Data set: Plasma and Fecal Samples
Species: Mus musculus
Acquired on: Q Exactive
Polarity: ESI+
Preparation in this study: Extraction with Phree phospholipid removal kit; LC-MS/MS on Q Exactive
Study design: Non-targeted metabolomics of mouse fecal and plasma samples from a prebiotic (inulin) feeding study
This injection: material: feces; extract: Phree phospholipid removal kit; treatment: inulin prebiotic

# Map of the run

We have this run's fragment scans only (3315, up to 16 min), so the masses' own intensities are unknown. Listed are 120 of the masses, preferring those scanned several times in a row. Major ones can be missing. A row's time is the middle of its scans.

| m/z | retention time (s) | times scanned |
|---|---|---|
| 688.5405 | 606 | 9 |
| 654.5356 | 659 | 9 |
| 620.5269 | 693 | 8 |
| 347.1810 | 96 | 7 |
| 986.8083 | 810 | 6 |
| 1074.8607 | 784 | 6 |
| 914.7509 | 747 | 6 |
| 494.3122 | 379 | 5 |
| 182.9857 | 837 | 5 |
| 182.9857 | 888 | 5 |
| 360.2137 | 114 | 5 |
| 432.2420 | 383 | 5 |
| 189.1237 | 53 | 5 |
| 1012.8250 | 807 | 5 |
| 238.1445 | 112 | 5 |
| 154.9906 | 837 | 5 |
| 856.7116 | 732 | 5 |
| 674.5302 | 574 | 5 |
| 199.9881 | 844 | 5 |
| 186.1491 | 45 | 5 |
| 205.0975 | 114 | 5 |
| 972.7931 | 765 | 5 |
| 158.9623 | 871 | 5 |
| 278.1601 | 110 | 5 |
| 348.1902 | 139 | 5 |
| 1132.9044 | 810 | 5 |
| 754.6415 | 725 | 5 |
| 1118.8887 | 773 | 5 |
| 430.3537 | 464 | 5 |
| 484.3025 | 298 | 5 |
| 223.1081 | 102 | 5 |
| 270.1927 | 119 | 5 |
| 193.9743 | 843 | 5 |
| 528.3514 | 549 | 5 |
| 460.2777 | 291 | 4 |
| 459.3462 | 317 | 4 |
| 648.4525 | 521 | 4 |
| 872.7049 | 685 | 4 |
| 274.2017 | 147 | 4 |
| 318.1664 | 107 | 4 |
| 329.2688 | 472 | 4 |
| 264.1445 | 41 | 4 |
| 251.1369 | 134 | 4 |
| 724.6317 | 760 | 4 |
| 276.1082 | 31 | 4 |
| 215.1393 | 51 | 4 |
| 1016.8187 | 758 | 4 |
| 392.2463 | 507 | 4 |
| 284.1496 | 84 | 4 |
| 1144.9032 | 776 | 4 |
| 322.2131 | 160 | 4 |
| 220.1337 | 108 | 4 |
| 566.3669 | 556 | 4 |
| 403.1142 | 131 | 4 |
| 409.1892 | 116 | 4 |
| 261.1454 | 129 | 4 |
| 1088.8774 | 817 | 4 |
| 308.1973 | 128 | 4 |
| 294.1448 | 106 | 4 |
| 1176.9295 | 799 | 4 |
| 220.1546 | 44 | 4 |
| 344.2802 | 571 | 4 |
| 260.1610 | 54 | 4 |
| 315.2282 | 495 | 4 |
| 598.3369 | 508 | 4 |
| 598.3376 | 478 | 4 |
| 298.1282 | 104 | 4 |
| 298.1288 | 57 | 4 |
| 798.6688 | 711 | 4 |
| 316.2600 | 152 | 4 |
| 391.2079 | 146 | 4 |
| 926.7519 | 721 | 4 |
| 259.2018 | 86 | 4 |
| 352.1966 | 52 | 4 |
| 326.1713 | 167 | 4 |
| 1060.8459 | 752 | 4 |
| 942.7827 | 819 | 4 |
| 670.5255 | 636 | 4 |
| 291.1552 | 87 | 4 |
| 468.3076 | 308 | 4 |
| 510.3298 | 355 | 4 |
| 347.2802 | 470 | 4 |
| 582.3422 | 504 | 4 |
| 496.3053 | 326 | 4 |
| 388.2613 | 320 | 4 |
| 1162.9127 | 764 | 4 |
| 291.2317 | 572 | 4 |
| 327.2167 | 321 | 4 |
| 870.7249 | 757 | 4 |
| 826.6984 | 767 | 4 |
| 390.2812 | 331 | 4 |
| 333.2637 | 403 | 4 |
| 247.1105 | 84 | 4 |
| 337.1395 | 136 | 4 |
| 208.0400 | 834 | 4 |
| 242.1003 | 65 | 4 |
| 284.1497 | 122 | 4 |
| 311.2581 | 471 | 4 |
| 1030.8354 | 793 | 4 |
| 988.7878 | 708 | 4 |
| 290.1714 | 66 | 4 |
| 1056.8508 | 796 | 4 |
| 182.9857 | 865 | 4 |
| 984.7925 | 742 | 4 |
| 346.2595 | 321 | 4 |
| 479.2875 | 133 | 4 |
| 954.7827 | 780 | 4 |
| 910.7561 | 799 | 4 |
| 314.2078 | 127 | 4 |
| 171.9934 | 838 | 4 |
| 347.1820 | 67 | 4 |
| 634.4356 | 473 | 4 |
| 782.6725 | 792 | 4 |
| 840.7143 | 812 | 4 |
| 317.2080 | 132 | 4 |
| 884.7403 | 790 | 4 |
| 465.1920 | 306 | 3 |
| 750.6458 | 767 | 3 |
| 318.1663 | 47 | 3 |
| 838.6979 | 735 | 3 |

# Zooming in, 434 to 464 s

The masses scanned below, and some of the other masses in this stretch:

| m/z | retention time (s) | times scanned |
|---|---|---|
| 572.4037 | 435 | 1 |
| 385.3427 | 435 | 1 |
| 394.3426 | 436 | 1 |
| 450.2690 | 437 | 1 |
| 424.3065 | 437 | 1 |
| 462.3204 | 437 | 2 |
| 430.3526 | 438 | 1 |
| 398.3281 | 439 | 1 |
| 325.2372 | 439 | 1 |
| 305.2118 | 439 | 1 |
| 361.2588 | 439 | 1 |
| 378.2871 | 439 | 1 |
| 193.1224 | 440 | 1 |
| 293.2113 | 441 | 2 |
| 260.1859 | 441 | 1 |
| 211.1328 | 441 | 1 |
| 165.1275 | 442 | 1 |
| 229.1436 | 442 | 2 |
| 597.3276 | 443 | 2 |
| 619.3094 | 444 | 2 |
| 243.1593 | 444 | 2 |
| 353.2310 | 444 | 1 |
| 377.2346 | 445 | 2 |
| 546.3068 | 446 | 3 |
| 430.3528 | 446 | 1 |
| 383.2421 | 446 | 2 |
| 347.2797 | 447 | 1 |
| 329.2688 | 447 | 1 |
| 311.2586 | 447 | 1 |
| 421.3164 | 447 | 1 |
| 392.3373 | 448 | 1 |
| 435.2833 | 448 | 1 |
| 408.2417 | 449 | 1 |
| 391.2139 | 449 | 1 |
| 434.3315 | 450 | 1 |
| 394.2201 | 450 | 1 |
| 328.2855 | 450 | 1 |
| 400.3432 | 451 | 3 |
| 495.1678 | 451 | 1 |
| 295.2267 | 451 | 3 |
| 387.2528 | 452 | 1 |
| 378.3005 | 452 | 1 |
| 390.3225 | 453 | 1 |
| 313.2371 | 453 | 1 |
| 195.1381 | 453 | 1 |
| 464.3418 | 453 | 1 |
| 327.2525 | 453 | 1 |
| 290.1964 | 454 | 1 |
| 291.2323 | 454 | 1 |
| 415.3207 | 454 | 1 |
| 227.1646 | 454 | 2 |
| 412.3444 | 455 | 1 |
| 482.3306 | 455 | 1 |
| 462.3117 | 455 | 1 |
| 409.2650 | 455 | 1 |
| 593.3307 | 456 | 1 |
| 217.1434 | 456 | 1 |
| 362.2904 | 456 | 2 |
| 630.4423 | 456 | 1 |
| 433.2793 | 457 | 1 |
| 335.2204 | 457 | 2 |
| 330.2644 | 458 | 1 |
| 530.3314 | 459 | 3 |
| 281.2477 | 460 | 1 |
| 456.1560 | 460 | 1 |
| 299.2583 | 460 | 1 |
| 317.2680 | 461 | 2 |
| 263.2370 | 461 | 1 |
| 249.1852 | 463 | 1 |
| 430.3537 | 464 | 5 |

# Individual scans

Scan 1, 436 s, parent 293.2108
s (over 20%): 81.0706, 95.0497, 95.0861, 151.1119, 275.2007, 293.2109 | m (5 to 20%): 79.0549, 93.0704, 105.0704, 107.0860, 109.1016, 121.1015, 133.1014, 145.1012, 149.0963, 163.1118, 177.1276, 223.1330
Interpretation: The ion is C18H29O3+. (p = 1.00).
Peaks: m/z 79.0549 C6H7+; m/z 81.0706 C6H9+; m/z 93.0704 C7H9+; m/z 95.0497 C6H7O+; m/z 95.0861 C7H11+; m/z 105.0704 C8H9+; m/z 107.0860 C8H11+; m/z 109.1016 C8H13+; m/z 121.1015 C9H13+; m/z 133.1014 C10H13+; m/z 145.1012 C11H13+; m/z 149.0963 C10H13O+; m/z 151.1119 C10H15O+; m/z 163.1118 C11H15O+; m/z 177.1276 C12H17O+; m/z 223.1330 C13H19O3+ (loss of C5H10); m/z 275.2007 C18H27O2+ (loss of H2O); m/z 293.2109 C18H29O3+ (precursor)

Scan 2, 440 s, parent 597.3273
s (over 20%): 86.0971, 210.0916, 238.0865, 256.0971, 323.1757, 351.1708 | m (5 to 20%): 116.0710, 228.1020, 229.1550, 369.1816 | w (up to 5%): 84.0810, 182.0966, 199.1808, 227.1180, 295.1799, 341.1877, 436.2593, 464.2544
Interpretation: Small ions: 116.0710 C5H10NO2+, 86.0971 C5H12N+. Often a marker: 86.0971 (leucine or isoleucine immonium); isomers are possible. Formula: undetermined. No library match.

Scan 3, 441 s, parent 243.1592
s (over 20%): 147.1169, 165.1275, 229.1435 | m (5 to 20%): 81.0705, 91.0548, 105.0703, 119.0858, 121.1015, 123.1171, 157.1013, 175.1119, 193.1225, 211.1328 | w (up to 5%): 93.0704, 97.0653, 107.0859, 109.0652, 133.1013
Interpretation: Tentatively the lipid FA 12:2;O2 methyl ester (C13H22O4, [M+H]+). (p = 0.55).
Peaks: m/z 81.0705 C6H9+; m/z 91.0548 C7H7+; m/z 105.0703 C8H9+; m/z 107.0859 C8H11+; m/z 119.0858 C9H11+; m/z 121.1015 C9H13+; m/z 123.1171 C9H15+; m/z 133.1013 C10H13+; m/z 147.1169 C11H15+; m/z 157.1013 C12H13+; m/z 165.1275 C11H17O+ (loss of C2H6O3); m/z 175.1119 C12H15O+; m/z 193.1225 C12H17O2+; m/z 211.1328 C12H19O3+ (loss of CH4O); m/z 229.1435 C12H21O4+ (loss of CH2)

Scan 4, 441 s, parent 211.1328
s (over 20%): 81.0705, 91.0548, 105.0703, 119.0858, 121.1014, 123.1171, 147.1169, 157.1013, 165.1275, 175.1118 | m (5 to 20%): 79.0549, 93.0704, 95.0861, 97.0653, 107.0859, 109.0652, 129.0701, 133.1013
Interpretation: Tentatively the lipid FA 12:2;O2 (C12H20O4, [M+H-H2O]+). (p = 0.50).
Peaks: m/z 79.0549 C6H7+; m/z 81.0705 C6H9+; m/z 91.0548 C7H7+; m/z 93.0704 C7H9+; m/z 95.0861 C7H11+; m/z 97.0653 C6H9O+; m/z 105.0703 C8H9+; m/z 107.0859 C8H11+; m/z 109.0652 C7H9O+; m/z 119.0858 C9H11+ (loss of C3H8O3); m/z 121.1014 C9H13+ (loss of C3H6O3); m/z 123.1171 C9H15+ (loss of C3H4O3); m/z 129.0701 C10H9+; m/z 133.1013 C10H13+ (loss of C2H6O3); m/z 147.1169 C11H15+ (loss of CH2O2 + H2O); m/z 157.1013 C12H13+ (loss of 3 H2O); m/z 165.1275 C11H17O+ (loss of CH2O2); m/z 175.1118 C12H15O+ (loss of 2 H2O)

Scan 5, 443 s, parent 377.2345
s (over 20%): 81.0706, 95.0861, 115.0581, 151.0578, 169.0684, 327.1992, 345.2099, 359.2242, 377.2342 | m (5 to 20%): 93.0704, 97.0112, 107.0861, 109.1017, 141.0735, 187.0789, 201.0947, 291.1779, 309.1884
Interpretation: Best ion formula, uncertain: C22H33O5+. Some main peaks are unassigned, so the spectrum may be mixed.

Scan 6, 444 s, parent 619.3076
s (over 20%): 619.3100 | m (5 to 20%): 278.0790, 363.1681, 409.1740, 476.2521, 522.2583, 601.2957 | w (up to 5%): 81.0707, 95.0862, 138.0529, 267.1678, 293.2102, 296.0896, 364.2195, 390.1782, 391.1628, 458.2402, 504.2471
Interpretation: Small ions: 95.0862 C7H11+, 81.0707 C6H9+. Formula: undetermined. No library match.

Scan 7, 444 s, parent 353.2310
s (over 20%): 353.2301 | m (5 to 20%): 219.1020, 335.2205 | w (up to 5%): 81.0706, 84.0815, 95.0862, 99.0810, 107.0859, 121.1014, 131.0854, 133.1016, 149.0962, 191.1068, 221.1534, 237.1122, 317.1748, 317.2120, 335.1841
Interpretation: Precursor loses H2O to 335.2205. Small ions: 149.0962 C10H13O+, 133.1016 C10H13+, 131.0854 C10H11+, 121.1014 C9H13+, 107.0859 C8H11+, 99.0810 C6H11O+, 95.0862 C7H11+, 84.0815 C5H10N+, 81.0706 C6H9+. Formula: undetermined. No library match.

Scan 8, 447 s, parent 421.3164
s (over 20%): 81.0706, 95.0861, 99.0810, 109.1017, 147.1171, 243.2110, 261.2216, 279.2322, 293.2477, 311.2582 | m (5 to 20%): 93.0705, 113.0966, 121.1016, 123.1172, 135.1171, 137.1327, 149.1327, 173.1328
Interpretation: Small ions: 173.1328 C13H17+, 149.1327 C11H17+, 147.1171 C11H15+, 137.1327 C10H17+, 135.1171 C10H15+, 123.1172 C9H15+, 121.1016 C9H13+, 113.0966 C7H13O+, 109.1017 C8H13+, 99.0810 C6H11O+, 95.0861 C7H11+, 93.0705 C7H9+, 81.0706 C6H9+. Tentative formulas, best first: C22H45O7+ 0.39; C23H41N4O3+ 0.08. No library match.

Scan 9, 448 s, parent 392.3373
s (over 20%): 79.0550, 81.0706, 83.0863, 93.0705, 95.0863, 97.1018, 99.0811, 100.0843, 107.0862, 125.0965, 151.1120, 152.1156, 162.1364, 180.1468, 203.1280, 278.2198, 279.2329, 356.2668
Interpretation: Small ions: 151.1120 C10H15O+, 125.0965 C8H13O+, 107.0862 C8H11+, 99.0811 C6H11O+, 97.1018 C7H13+, 95.0863 C7H11+, 93.0705 C7H9+, 83.0863 C6H11+, 81.0706 C6H9+, 79.0550 C6H7+. Formula: undetermined. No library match.

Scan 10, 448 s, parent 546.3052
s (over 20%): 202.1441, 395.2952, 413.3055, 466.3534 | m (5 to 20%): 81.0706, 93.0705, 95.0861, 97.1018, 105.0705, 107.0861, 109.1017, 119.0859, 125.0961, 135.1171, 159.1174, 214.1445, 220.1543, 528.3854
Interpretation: Small ions: 159.1174 C12H15+, 135.1171 C10H15+, 119.0859 C9H11+, 109.1017 C8H13+, 107.0861 C8H11+, 105.0705 C8H9+, 97.1018 C7H13+, 95.0861 C7H11+, 93.0705 C7H9+, 81.0706 C6H9+. Tentative formulas, best first: C25H49NNaO8S+ 0.11. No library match.

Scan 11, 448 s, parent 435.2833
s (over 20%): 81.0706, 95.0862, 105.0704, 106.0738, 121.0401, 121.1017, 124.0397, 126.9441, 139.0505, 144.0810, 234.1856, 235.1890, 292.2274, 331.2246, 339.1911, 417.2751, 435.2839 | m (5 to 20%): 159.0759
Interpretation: Small ions: 144.0810 C10H10N+, 139.0505 C6H7N2O2+, 124.0397 C6H6NO2+, 121.1017 C9H13+, 105.0704 C8H9+, 95.0862 C7H11+, 81.0706 C6H9+. Formula: undetermined. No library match.

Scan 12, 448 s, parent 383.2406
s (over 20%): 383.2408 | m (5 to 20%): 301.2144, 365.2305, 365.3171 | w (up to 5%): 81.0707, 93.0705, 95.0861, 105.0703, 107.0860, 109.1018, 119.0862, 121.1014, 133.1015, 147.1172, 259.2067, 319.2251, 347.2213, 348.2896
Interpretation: Precursor loses H2O to 365.2305, CH2O2 + H2O to 319.2251. Small ions: 147.1172 C11H15+, 133.1015 C10H13+, 121.1014 C9H13+, 119.0862 C9H11+, 109.1018 C8H13+, 107.0860 C8H11+, 105.0703 C8H9+, 95.0861 C7H11+, 93.0705 C7H9+, 81.0707 C6H9+. Formula: undetermined. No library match.

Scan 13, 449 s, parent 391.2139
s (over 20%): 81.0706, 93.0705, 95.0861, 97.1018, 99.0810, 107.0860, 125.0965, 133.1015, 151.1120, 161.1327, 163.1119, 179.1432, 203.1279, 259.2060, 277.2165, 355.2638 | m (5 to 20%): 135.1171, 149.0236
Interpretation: Small ions: 161.1327 C12H17+, 151.1120 C10H15O+, 135.1171 C10H15+, 133.1015 C10H13+, 125.0965 C8H13O+, 107.0860 C8H11+, 99.0810 C6H11O+, 97.1018 C7H13+, 95.0861 C7H11+, 93.0705 C7H9+, 81.0706 C6H9+. Formula: undetermined. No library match.

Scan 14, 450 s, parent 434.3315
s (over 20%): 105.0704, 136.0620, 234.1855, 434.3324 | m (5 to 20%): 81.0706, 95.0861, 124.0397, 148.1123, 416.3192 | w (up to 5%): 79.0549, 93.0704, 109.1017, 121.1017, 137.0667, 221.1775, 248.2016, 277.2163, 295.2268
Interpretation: Small ions: 148.1123 C10H14N+, 136.0620 C5H6N5+, 124.0397 C6H6NO2+, 105.0704 C8H9+, 95.0861 C7H11+, 81.0706 C6H9+. Often a marker: 136.0620 (protonated adenine); isomers are possible. Formula: undetermined. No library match.

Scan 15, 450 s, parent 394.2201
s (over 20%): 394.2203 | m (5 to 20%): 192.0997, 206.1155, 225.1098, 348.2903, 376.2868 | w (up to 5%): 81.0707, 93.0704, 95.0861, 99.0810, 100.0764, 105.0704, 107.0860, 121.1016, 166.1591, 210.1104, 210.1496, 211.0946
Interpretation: Small ions: 166.1591 C11H20N+, 121.1016 C9H13+, 107.0860 C8H11+, 105.0704 C8H9+, 100.0764 C5H10NO+, 99.0810 C6H11O+, 95.0861 C7H11+, 93.0704 C7H9+, 81.0707 C6H9+. Formula: undetermined. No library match.

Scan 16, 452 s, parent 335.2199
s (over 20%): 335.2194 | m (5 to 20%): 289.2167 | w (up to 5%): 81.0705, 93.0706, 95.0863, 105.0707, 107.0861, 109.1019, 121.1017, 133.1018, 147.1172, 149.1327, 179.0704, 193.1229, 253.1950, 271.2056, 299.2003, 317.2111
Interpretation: The ion is C18H32NaO4+. Another ion of the same compound would help confirm this. (p = 0.94).
Peaks: m/z 81.0705 C6H9+; m/z 93.0706 C7H9+; m/z 95.0863 C7H11+; m/z 105.0707 C8H9+; m/z 107.0861 C8H11+; m/z 109.1019 C8H13+; m/z 121.1017 C9H13+; m/z 133.1018 C10H13+; m/z 147.1172 C11H15+; m/z 149.1327 C11H17+; m/z 193.1229 C12H17O2+; m/z 335.2194 C18H32NaO4+ (precursor)

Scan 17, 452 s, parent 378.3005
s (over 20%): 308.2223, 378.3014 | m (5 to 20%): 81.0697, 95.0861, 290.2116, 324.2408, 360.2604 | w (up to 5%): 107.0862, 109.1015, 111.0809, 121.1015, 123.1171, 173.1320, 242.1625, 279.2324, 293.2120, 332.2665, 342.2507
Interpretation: Best ion formula, uncertain: C23H40NO3+. (p = 0.89).
Peaks: m/z 81.0697 C6H9+; m/z 95.0861 C7H11+; m/z 109.1015 C8H13+; m/z 111.0809 C7H11O+; m/z 279.2324 C18H31O2+ (loss of C5H9NO); m/z 290.2116 C18H28NO2+ (loss of C5H12O); m/z 308.2223 C18H30NO3+ (loss of C5H10); m/z 378.3014 C23H40NO3+ (precursor)

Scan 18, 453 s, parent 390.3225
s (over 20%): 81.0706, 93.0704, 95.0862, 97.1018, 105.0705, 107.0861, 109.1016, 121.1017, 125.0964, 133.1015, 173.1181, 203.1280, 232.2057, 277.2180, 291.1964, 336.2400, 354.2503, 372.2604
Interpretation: Small ions: 173.1181 C9H17O3+, 133.1015 C10H13+, 125.0964 C8H13O+, 121.1017 C9H13+, 109.1016 C8H13+, 107.0861 C8H11+, 105.0705 C8H9+, 97.1018 C7H13+, 95.0862 C7H11+, 93.0704 C7H9+, 81.0706 C6H9+. Formula: undetermined. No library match.

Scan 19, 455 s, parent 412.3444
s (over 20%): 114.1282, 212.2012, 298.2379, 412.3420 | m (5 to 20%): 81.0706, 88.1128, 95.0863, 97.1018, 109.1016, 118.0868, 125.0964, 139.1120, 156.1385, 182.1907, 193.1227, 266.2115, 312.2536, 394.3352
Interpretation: Precursor loses H2O to 394.3352. Small ions: 156.1385 C9H18NO+, 139.1120 C9H15O+, 125.0964 C8H13O+, 118.0868 C5H12NO2+, 114.1282 C7H16N+, 109.1016 C8H13+, 97.1018 C7H13+, 95.0863 C7H11+, 88.1128 C5H14N+, 81.0706 C6H9+. Formula: undetermined. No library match.

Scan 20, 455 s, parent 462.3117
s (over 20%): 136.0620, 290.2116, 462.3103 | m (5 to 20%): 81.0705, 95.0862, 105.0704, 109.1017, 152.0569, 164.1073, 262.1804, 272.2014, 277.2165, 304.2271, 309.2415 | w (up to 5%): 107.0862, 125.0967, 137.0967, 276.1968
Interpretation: Small ions: 164.1073 C10H14NO+, 136.0620 C5H6N5+, 109.1017 C8H13+, 105.0704 C8H9+, 95.0862 C7H11+, 81.0705 C6H9+. Often a marker: 136.0620 (protonated adenine); isomers are possible. Formula: undetermined. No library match.

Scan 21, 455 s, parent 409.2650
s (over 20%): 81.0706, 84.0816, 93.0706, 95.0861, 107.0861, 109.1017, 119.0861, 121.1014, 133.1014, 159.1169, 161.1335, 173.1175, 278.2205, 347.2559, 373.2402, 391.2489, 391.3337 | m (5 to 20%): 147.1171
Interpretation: Small ions: 173.1175 C9H17O3+, 161.1335 C12H17+, 159.1169 C12H15+, 147.1171 C11H15+, 133.1014 C10H13+, 121.1014 C9H13+, 119.0861 C9H11+, 109.1017 C8H13+, 107.0861 C8H11+, 95.0861 C7H11+, 93.0706 C7H9+, 84.0816 C5H10N+, 81.0706 C6H9+. Often a marker: 84.0816 (lysine or pipecolate immonium); isomers are possible. Formula: undetermined. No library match.

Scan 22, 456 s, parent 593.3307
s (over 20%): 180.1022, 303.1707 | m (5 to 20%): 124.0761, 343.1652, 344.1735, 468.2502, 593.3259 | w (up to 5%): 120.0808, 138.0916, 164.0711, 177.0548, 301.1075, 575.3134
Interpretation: Likely Urobilinogen, CCC1=C(C)C(Cc2[nH]c(Cc3[nH]c(CC4NC(=O)C(C)=C4CC)c(C)c3CCC(=O)O)c(CCC(=O)O)c2C)NC1=O (C33H44N4O6, [M+H]+). (p = 0.71). Likely class: Tetrapyrroles and derivatives.
Structure candidates for C33H44N4O6 [M+H]+, most likely first: Urobilinogen, CCC1=C(C)C(Cc2[nH]c(Cc3[nH]c(CC4NC(=O)C(C)=C4CC)c(C)c3CCC(=O)O)c(CCC(=O)O)c2C)NC1=O: 0.71; CCC1=C(C)C(Cc2[nH]c(Cc3[nH]c(CC4NC(=O)C(CC)=C4C)c(C)c3CCC(=O)O)c(CCC(=O)O)c2C)NC1=O: 0.06; none of these: 0.23
Peaks: m/z 124.0761 C7H10NO+; m/z 180.1022 C10H14NO2+; m/z 303.1707 C17H23N2O3+; m/z 343.1652 C19H23N2O4+; m/z 468.2502 C26H34N3O5+

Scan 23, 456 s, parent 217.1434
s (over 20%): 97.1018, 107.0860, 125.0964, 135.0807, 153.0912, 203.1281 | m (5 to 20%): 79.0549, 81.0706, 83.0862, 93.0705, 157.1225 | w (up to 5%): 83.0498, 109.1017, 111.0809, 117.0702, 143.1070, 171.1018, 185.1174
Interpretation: Likely Dimethyl azelate, COC(=O)CCCCCCCC(=O)OC (C11H20O4, [M+H]+). (p = 0.71). Likely class: Fatty Acyls.
Structure candidates for C11H20O4 [M+H]+, most likely first: Dimethyl azelate, COC(=O)CCCCCCCC(=O)OC: 0.71; 10-Methoxy-10-oxodecanoic acid, COC(=O)CCCCCCCCC(=O)O: 0.04; none of these: 0.25
Peaks: m/z 79.0549 C6H7+; m/z 81.0706 C6H9+; m/z 83.0862 C6H11+; m/z 93.0705 C7H9+; m/z 97.1018 C7H13+; m/z 107.0860 C8H11+; m/z 125.0964 C8H13O+ (loss of C3H8O3); m/z 135.0807 C9H11O+; m/z 153.0912 C9H13O2+; m/z 157.1225 C9H17O2+ from *CCCCCCCC(=O)OC; m/z 203.1281 C10H19O4+ (loss of CH2)

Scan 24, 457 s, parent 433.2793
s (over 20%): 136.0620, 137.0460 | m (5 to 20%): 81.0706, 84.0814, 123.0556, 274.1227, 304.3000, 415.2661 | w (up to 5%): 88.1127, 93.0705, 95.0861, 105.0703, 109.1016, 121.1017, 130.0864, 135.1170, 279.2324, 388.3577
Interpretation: Best ion formula, uncertain: C22H41O8+. Another ion of the same compound would help confirm this. Some main peaks are unassigned, so the spectrum may be mixed.

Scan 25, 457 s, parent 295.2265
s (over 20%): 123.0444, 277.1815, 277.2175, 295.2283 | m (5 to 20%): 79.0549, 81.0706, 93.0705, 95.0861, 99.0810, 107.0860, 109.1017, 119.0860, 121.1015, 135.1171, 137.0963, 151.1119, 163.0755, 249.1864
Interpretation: The ion is C18H31O3+. (p = 0.99).
Peaks: m/z 79.0549 C6H7+; m/z 81.0706 C6H9+; m/z 93.0705 C7H9+; m/z 95.0861 C7H11+; m/z 99.0810 C6H11O+; m/z 107.0860 C8H11+; m/z 109.1017 C8H13+; m/z 119.0860 C9H11+; m/z 121.1015 C9H13+; m/z 123.0444 C7H7O2+; m/z 135.1171 C10H15+; m/z 137.0963 C9H13O+; m/z 151.1119 C10H15O+; m/z 249.1864 C16H25O2+ (loss of C2H6O); m/z 277.2175 C18H29O2+ (loss of H2O); m/z 295.2283 C18H31O3+ (precursor)

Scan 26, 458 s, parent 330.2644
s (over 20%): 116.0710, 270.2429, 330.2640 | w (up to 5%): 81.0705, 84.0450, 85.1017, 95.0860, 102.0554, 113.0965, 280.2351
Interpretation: The ion is C18H36NO4+. (p = 1.00). Likely class: Carboxylic acids and derivatives.
Structure candidates for C18H35NO4 [M+H]+, most likely first: 3-[2-carboxyethyl(dodecyl)amino]propanoic acid, CCCCCCCCCCCCN(CCC(=O)O)CCC(=O)O: 0.07; CCCCCCCCCCCCNC(C(=O)O)C(C)OC(C)=O: 0.05; none of these: 0.88
Peaks: m/z 116.0710 C5H10NO2+; m/z 270.2429 C16H32NO2+ (loss of C2H4O2); m/z 330.2640 C18H36NO4+ (precursor)

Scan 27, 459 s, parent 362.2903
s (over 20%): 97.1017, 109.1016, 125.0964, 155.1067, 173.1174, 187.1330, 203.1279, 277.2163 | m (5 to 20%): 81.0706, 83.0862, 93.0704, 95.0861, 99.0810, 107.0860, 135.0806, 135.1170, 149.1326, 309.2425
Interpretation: Ion C19H40NO5+, likely [M+NH4]+ of C19H36O5; structure open. (p = 0.96). Likely class: Fatty Acyls.
Peaks: m/z 81.0706 C6H9+; m/z 83.0862 C6H11+; m/z 93.0704 C7H9+; m/z 95.0861 C7H11+; m/z 97.1017 C7H13+; m/z 99.0810 C6H11O+; m/z 107.0860 C8H11+; m/z 109.1016 C8H13+; m/z 125.0964 C8H13O+; m/z 135.0806 C9H11O+; m/z 135.1170 C10H15+; m/z 149.1326 C11H17+; m/z 155.1067 C9H15O2+; m/z 173.1174 C9H17O3+; m/z 187.1330 C10H19O3+; m/z 203.1279 C10H19O4+; m/z 277.2163 C18H29O2+; m/z 309.2425 C19H33O3+ (loss of 2 H2O + NH3)

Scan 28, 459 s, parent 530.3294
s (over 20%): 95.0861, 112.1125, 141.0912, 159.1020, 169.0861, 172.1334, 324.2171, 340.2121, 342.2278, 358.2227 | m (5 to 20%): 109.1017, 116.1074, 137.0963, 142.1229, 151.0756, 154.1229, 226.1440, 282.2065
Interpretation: Small ions: 159.1020 C8H15O3+, 154.1229 C9H16NO+, 142.1229 C8H16NO+, 141.0912 C8H13O2+, 137.0963 C9H13O+, 116.1074 C6H14NO+, 112.1125 C7H14N+, 109.1017 C8H13+, 95.0861 C7H11+. Formula: undetermined. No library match.

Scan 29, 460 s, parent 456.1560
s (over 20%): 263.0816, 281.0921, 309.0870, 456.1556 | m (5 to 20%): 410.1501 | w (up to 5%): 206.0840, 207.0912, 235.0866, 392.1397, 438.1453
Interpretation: Ion C26H22N3O5+, likely [M+H]+ of C26H21N3O5; structure open. (p = 0.90).
Structure candidates for C26H21N3O5 [M+H]+, most likely first: O=C(NC(Cc1ccccc1)C(=O)O)c1cc2c([nH]c3ccccc32)c(-c2ccc(CO)o2)n1 (in silico): 0.21; none of these: 0.79
Peaks: m/z 263.0816 C16H11N2O2+; m/z 281.0921 C16H13N2O3+; m/z 309.0870 C17H13N2O4+; m/z 410.1501 C25H20N3O3+ (loss of CH2O2); m/z 456.1556 C26H22N3O5+ (precursor)

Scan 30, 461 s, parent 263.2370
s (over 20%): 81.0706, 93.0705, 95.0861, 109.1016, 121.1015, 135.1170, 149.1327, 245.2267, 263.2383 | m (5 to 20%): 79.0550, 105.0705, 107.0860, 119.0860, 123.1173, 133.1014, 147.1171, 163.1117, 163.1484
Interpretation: The ion is C18H31O+. (p = 1.00). Likely class: Fatty Acyls.
Peaks: m/z 79.0550 C6H7+; m/z 81.0706 C6H9+; m/z 93.0705 C7H9+; m/z 95.0861 C7H11+; m/z 105.0705 C8H9+; m/z 107.0860 C8H11+; m/z 109.1016 C8H13+; m/z 119.0860 C9H11+; m/z 121.1015 C9H13+; m/z 123.1173 C9H15+; m/z 133.1014 C10H13+; m/z 135.1170 C10H15+; m/z 147.1171 C11H15+; m/z 149.1327 C11H17+; m/z 163.1117 C11H15O+; m/z 163.1484 C12H19+; m/z 245.2267 C18H29+ (loss of H2O); m/z 263.2383 C18H31O+ (precursor)

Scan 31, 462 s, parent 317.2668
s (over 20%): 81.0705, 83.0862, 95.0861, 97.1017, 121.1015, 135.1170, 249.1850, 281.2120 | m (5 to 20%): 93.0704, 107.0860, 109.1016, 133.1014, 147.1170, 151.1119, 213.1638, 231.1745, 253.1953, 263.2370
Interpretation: Small ions: 109.1016 C8H13+, 107.0860 C8H11+, 97.1017 C7H13+, 95.0861 C7H11+, 93.0704 C7H9+, 83.0862 C6H11+, 81.0705 C6H9+. Formula: undetermined. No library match.

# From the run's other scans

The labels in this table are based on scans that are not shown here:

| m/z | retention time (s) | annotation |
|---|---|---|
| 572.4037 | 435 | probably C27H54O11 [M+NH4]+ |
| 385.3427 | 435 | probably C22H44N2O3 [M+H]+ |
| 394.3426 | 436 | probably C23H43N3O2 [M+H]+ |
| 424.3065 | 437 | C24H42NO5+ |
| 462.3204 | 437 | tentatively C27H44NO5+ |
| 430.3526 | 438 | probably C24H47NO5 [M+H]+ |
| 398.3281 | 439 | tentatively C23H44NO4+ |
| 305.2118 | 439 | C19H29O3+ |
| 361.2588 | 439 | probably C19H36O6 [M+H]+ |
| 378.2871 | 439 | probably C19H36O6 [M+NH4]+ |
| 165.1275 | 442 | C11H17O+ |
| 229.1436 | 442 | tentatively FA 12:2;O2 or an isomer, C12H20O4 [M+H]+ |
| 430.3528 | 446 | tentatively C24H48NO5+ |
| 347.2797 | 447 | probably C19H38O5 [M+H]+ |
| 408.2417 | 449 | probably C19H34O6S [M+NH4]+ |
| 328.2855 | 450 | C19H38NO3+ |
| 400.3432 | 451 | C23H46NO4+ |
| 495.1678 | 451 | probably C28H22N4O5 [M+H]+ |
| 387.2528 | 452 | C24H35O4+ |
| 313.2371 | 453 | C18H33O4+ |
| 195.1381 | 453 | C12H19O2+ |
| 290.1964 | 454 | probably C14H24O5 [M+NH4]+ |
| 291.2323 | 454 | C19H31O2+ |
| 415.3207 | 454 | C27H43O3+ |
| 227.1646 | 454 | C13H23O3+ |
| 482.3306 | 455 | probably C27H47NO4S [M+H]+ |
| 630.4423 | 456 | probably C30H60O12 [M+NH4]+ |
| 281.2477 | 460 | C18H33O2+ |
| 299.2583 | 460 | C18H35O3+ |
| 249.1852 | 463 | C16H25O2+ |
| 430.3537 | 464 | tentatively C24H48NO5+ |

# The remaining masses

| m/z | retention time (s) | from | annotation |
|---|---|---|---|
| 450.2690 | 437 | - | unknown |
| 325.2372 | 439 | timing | probably [M+H-2H2O]+ of the molecule that gives 361.2588 (C19H36O6) |
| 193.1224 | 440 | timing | probably [M+H-2H2O]+ of the molecule that gives 229.1436 (tentatively FA 12:2;O2 or an isomer) |
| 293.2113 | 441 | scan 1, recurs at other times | C18H29O3+ (perhaps background, or a peak's tail) |
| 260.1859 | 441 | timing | probably [M+NH4]+ of the molecule that gives 243.1593 (tentatively FA 12:2;O2 methyl ester) |
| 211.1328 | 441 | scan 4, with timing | probably [M+H-H2O]+ of the molecule that gives 229.1436 (tentatively FA 12:2;O2 or an isomer) |
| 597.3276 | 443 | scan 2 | unknown |
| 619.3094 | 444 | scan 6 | unknown |
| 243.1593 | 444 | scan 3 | tentatively FA 12:2;O2 methyl ester, C13H22O4 [M+H]+ |
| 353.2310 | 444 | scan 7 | unknown |
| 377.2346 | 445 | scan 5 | tentatively C22H33O5+ (the spectrum may be mixed) |
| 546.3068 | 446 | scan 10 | unknown |
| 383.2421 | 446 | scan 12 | unknown |
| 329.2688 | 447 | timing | probably [M+H-H2O]+ of the molecule that gives 347.2797 (C19H38O5) |
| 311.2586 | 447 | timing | probably [M+H-2H2O]+ of the molecule that gives 347.2797 (C19H38O5) |
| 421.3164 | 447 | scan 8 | unknown |
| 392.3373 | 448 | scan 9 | unknown |
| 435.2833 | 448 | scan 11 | unknown |
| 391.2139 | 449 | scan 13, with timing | probably [M+H]+ of the molecule that gives 408.2417 (C19H34O6S) |
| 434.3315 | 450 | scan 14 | unknown |
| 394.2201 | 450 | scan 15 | unknown |
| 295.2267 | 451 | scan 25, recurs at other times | C18H31O3+ (perhaps background, or a peak's tail) |
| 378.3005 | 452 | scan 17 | tentatively C23H40NO3+ |
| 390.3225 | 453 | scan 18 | unknown |
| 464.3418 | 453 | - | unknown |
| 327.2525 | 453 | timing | probably [M+H-H2O]+ of the molecule that gives 362.2904 (C19H36O5) |
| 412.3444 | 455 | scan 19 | unknown |
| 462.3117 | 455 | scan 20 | unknown |
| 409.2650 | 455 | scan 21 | unknown |
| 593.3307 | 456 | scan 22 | likely Urobilinogen, C33H44N4O6 [M+H]+ |
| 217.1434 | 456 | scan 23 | likely Dimethyl azelate, C11H20O4 [M+H]+ |
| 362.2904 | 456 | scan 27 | probably C19H36O5 [M+NH4]+ |
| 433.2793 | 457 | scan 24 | tentatively C22H41O8+ (the spectrum may be mixed) |
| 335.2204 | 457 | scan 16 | probably C18H32NaO4+ |
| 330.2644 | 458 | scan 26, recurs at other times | C18H36NO4+ (perhaps background, or a peak's tail) |
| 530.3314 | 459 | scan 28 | unknown |
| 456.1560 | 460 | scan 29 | probably C26H21N3O5 [M+H]+ |
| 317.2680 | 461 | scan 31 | unknown |
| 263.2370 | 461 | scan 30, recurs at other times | C18H31O+ (perhaps background, or a peak's tail) |

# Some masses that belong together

- At 439 s, 2 masses probably come from one molecule, C19H36O6: 361.2588 [M+H]+ and 325.2372 [M+H-2H2O]+.
- At 442 s, 3 masses probably come from one molecule, tentatively FA 12:2;O2 or an isomer (C12H20O4): 229.1436 [M+H]+, 211.1328 [M+H-H2O]+ and 193.1224 [M+H-2H2O]+.
- At 444 s, 2 masses probably come from one molecule, tentatively FA 12:2;O2 methyl ester (C13H22O4): 243.1593 [M+H]+ and 260.1859 [M+NH4]+.
- At 447 s, 3 masses probably come from one molecule, C19H38O5: 347.2797 [M+H]+, 329.2688 [M+H-H2O]+ and 311.2586 [M+H-2H2O]+.
- At 449 s, 2 masses probably come from one molecule, C19H34O6S: 408.2417 [M+NH4]+ and 391.2139 [M+H]+.
- At 456 s, 2 masses probably come from one molecule, C19H36O5: 362.2904 [M+NH4]+ and 327.2525 [M+H-H2O]+.